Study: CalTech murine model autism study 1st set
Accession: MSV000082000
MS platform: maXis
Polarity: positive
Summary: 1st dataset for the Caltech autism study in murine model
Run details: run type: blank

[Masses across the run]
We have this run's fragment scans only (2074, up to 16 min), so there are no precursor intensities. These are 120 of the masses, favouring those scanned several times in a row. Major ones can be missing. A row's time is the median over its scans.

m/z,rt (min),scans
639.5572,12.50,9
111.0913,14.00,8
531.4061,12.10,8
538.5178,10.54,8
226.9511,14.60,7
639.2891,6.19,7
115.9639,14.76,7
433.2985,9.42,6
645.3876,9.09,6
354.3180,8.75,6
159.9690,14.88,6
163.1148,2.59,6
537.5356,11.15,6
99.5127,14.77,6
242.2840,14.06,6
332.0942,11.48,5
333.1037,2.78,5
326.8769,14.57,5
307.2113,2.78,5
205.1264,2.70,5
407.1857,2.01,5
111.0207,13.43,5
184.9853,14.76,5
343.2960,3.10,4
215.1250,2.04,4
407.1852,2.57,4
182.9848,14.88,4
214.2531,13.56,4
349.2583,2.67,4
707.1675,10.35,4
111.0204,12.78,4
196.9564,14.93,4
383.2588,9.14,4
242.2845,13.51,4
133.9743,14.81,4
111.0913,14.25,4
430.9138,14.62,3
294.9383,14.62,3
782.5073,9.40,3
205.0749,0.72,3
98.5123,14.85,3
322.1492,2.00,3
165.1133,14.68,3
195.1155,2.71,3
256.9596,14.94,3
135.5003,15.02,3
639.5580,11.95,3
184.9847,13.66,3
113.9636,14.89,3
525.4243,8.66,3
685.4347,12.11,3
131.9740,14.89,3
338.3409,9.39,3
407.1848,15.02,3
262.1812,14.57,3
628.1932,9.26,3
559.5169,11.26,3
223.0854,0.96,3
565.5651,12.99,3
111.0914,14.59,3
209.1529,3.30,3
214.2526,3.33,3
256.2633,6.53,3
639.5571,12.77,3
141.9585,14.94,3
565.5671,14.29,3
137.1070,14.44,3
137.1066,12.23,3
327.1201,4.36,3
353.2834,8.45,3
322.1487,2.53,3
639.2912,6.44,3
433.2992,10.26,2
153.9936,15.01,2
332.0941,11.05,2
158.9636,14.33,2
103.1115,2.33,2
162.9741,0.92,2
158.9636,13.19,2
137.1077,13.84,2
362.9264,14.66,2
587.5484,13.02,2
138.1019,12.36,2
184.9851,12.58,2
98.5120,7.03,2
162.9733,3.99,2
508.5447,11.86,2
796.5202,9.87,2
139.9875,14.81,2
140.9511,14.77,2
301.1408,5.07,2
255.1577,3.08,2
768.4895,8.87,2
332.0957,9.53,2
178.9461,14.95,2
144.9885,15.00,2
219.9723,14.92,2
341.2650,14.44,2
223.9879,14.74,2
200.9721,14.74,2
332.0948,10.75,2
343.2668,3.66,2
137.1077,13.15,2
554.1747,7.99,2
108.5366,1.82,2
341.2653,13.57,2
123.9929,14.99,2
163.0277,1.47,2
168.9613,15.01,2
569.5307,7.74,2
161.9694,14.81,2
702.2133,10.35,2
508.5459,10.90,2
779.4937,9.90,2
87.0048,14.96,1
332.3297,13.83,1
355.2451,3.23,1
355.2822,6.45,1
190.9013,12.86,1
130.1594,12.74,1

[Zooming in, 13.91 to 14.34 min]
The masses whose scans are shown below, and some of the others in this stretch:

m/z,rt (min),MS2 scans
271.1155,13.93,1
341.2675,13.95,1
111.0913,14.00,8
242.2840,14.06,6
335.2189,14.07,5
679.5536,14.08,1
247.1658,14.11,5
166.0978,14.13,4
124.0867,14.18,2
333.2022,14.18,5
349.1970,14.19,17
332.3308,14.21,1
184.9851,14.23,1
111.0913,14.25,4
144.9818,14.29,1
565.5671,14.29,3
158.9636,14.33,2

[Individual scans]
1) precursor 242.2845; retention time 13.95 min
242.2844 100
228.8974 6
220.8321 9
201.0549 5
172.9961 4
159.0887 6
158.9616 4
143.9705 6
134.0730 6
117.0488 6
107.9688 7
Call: Tentative composition C16H36N+.

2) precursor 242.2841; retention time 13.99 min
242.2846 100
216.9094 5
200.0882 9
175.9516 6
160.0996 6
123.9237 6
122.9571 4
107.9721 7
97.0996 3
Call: Tentative composition C16H36N+.

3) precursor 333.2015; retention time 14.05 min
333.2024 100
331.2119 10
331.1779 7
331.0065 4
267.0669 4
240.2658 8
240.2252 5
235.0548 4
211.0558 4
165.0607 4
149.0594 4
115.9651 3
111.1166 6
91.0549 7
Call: Fragments with one fitting formula: 111.1166 C8H15+, 91.0549 C7H7+. Often a marker: 91.0549 (benzyl or tropylium); isomers are possible.

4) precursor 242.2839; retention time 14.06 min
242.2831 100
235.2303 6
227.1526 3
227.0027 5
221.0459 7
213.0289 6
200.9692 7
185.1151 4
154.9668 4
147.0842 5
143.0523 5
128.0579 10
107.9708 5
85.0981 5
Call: Tentative composition C16H36N+.

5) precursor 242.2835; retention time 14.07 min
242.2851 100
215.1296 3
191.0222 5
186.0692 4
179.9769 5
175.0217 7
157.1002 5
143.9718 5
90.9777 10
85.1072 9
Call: Composition C16H36N+; not identified further.

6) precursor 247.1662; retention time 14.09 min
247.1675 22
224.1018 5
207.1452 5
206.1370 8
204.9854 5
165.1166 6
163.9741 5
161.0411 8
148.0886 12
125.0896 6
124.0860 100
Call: Tentative composition C12H19N6+. A better scan would help confirm this. (p = 0.90).
Peak assignments: 247.1675 C12H19N6+ precursor; 124.0860 C6H10N3+ (C6H9N3 lost)

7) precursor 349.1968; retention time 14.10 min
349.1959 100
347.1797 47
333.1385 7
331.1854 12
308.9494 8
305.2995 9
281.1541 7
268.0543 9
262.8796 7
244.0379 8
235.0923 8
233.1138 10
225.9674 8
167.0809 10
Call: Losses from the precursor: H2O to 331.1854. Ranked ion formulas (unconfirmed): C15H29N2O7+, score 0.68. If right, neutral C15H28N2O7, [M+H]+. Under C15H29N2O7+: assigned product ions: 331.1854 C15H27N2O6+, 235.0923 C8H15N2O6+, 233.1138 C9H17N2O5+, 167.0809 C8H11N2O2+.

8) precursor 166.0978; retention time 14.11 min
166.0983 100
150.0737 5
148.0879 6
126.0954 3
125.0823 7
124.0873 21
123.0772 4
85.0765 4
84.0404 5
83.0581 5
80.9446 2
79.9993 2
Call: Ion C8H12N3O+, likely [M+H]+ of C8H11N3O; structure open. A better scan would help confirm this. (p = 0.74).
Peak assignments: 166.0983 C8H12N3O+ precursor; 124.0873 C6H10N3+ (C2H2O lost); 85.0765 C4H9N2+ (C4H3NO lost)
Ranked candidates for C8H11N3O [M+H]+: N-(2,5-dimethylpyrimidin-4-yl)acetamide, CC(=O)Nc1nc(C)ncc1C (in silico), p=0.07; CC(=O)Nc1cnc(C)nc1C (in silico), p=0.03; CC(=O)Nc1nc(C)cnc1C (in silico), p=0.03; something else, p=0.87

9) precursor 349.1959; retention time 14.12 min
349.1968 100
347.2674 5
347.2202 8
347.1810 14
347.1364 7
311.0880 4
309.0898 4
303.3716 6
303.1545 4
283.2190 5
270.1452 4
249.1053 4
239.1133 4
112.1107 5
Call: Losses from the precursor: C2H6O to 303.1545. Fragments with one fitting formula: 112.1107 C7H14N+.

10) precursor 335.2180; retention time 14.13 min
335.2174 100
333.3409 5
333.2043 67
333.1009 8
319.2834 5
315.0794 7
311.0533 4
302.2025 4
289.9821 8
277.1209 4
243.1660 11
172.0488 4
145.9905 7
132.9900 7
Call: Tentative composition C18H32NaO4+.

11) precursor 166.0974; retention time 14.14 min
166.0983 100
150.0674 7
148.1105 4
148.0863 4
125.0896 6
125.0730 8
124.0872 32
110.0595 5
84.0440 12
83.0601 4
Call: Ion C8H12N3O+, likely [M+H]+ of C8H11N3O; structure open. (p = 0.94). Likely class: Organonitrogen compounds.
Peak assignments: 166.0983 C8H12N3O+ precursor; 148.0863 C8H10N3+ (H2O lost); 124.0872 C6H10N3+ (C2H2O lost); 110.0595 C6H8NO+ (C2H4N2 lost); 84.0440 C4H6NO+ (C4H6N2 lost); 83.0601 C4H7N2+ (C4H5NO lost)
Ranked candidates for C8H11N3O [M+H]+: N-(4,6-dimethylpyrimidin-2-yl)acetamide, CC(=O)Nc1nc(C)cc(C)n1, p=0.05; N-(2,5-dimethylpyrimidin-4-yl)acetamide, CC(=O)Nc1nc(C)ncc1C (in silico), p=0.05; something else, p=0.90

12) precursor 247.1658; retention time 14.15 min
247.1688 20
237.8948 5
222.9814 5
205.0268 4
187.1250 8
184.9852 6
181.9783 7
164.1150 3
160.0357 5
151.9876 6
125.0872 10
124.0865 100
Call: Tentative composition C12H19N6+. A better scan would help confirm this. (p = 0.90).
Peak assignments: 124.0865 C6H10N3+ (C6H9N3 lost)

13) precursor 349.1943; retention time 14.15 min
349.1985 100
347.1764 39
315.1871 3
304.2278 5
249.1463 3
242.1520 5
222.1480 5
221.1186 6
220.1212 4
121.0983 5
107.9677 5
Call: Ranked ion formulas (unconfirmed): C19H29N2O2S+, score 0.14.

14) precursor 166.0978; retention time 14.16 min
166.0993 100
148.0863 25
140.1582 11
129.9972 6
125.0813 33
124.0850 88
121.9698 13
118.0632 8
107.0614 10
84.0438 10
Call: Losses from the precursor: H2O to 148.0863. Fragments with one fitting formula: 84.0438 C4H6NO+.

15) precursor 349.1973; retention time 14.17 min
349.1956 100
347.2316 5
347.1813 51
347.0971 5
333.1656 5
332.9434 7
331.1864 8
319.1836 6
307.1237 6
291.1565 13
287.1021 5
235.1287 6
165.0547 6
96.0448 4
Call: Losses from the precursor: H2O to 331.1864. Ranked ion formulas (unconfirmed): C15H29N2O7+, score 0.63. If right, neutral C15H28N2O7, [M+H]+. Under C15H29N2O7+: fragment formulas: 333.1656 C14H25N2O7+, 331.1864 C15H27N2O6+, 319.1836 C14H27N2O6+, 235.1287 C9H19N2O5+, 165.0547 C9H9O3+, 96.0448 C5H6NO+.

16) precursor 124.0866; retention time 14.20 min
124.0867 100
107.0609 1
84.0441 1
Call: Tentative composition C6H10N3+. May be an in-source fragment. (p = 0.82).
Peak assignments: 124.0867 C6H10N3+ precursor; 107.0609 C6H7N2+ (NH3 lost)

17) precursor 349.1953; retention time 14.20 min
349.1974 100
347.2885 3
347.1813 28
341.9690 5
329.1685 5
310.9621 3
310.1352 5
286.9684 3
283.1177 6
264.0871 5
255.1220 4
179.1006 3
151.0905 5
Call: Ranked ion formulas (unconfirmed): C15H29N2O7+, score 0.08.

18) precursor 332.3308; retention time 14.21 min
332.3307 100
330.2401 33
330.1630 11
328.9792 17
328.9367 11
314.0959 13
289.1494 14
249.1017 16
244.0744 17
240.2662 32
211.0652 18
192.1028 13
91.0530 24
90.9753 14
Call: Composition C23H42N+; not identified further.

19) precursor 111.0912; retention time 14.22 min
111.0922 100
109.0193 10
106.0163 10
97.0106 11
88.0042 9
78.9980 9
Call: Tentative composition C6H11N2+.

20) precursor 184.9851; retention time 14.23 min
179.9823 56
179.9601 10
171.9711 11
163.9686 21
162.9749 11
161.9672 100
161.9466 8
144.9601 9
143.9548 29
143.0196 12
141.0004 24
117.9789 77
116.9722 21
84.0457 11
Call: Likely inorganic or metal-containing ion. (p = 0.80)

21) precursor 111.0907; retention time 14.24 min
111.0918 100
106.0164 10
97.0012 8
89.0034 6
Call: Tentative composition C6H11N2+.

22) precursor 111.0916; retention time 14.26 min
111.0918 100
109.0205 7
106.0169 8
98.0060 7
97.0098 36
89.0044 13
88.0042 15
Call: Tentative composition C6H11N2+. A better scan would help confirm this.

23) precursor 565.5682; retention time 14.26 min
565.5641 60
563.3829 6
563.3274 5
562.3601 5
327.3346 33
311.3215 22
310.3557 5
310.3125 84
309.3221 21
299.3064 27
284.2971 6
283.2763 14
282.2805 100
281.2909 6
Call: Composition C36H73N2O2+; not identified further. A better scan would help confirm this.

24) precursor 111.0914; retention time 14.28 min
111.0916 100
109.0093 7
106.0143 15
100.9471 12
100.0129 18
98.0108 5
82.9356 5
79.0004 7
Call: Tentative composition C6H11N2+.

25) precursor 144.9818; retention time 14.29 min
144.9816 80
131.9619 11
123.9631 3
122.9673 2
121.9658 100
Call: Likely inorganic or metal-containing ion. (p = 0.80)

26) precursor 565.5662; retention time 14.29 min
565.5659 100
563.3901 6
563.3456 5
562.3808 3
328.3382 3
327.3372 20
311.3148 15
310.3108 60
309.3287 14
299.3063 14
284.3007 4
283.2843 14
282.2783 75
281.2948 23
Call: Tentatively N-[2-(hexadecanoylamino)ethyl]octadecanamide, CCCCCCCCCCCCCCCCCC(=O)NCCNC(=O)CCCCCCCCCCCCCCC or a related isomer (C36H72N2O2, [M+H]+). (p = 0.52).
Peak assignments: 565.5659 C36H73N2O2+ precursor; 327.3372 C20H43N2O+; 310.3108 C20H40NO+; 299.3063 C18H39N2O+; 282.2783 C18H36NO+; 281.2948 C18H37N2+
Ranked candidates for C36H72N2O2 [M+H]+: N-[2-(hexadecanoylamino)ethyl]octadecanamide, CCCCCCCCCCCCCCCCCC(=O)NCCNC(=O)CCCCCCCCCCCCCCC, p=0.42; something else, p=0.58

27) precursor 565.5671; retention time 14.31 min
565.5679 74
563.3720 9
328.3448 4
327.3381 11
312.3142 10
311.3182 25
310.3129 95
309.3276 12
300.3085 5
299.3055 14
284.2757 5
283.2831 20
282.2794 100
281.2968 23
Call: Composition C36H73N2O2+; not identified further. A better scan would help confirm this.

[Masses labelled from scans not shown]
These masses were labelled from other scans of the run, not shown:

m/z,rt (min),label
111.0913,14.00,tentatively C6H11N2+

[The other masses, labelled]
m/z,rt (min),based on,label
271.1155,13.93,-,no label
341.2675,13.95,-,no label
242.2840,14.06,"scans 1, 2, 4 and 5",tentatively C16H36N+
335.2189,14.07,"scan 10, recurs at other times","tentatively C18H32NaO4+ (perhaps background, or a peak's tail)"
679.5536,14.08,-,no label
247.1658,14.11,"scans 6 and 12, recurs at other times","tentatively C12H19N6+ (perhaps background, or a peak's tail)"
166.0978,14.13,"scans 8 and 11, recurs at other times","probably C8H11N3O [M+H]+ (perhaps background, or a peak's tail)"
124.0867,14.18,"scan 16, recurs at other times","tentatively C6H10N3+ (perhaps background, or a peak's tail)"
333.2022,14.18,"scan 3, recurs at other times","no label (perhaps background, or a peak's tail)"
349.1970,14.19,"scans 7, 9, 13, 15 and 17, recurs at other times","no label (perhaps background, or a peak's tail)"
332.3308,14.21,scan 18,probably C23H42N+
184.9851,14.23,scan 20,probably an inorganic or metal-containing ion
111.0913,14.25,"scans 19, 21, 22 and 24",tentatively C6H11N2+
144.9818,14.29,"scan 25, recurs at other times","probably an inorganic or metal-containing ion (perhaps background, or a peak's tail)"
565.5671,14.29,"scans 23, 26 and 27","tentatively N-[2-(hexadecanoylamino)ethyl]octadecanamide or an isomer, C36H72N2O2 [M+H]+, usually a lab contaminant"
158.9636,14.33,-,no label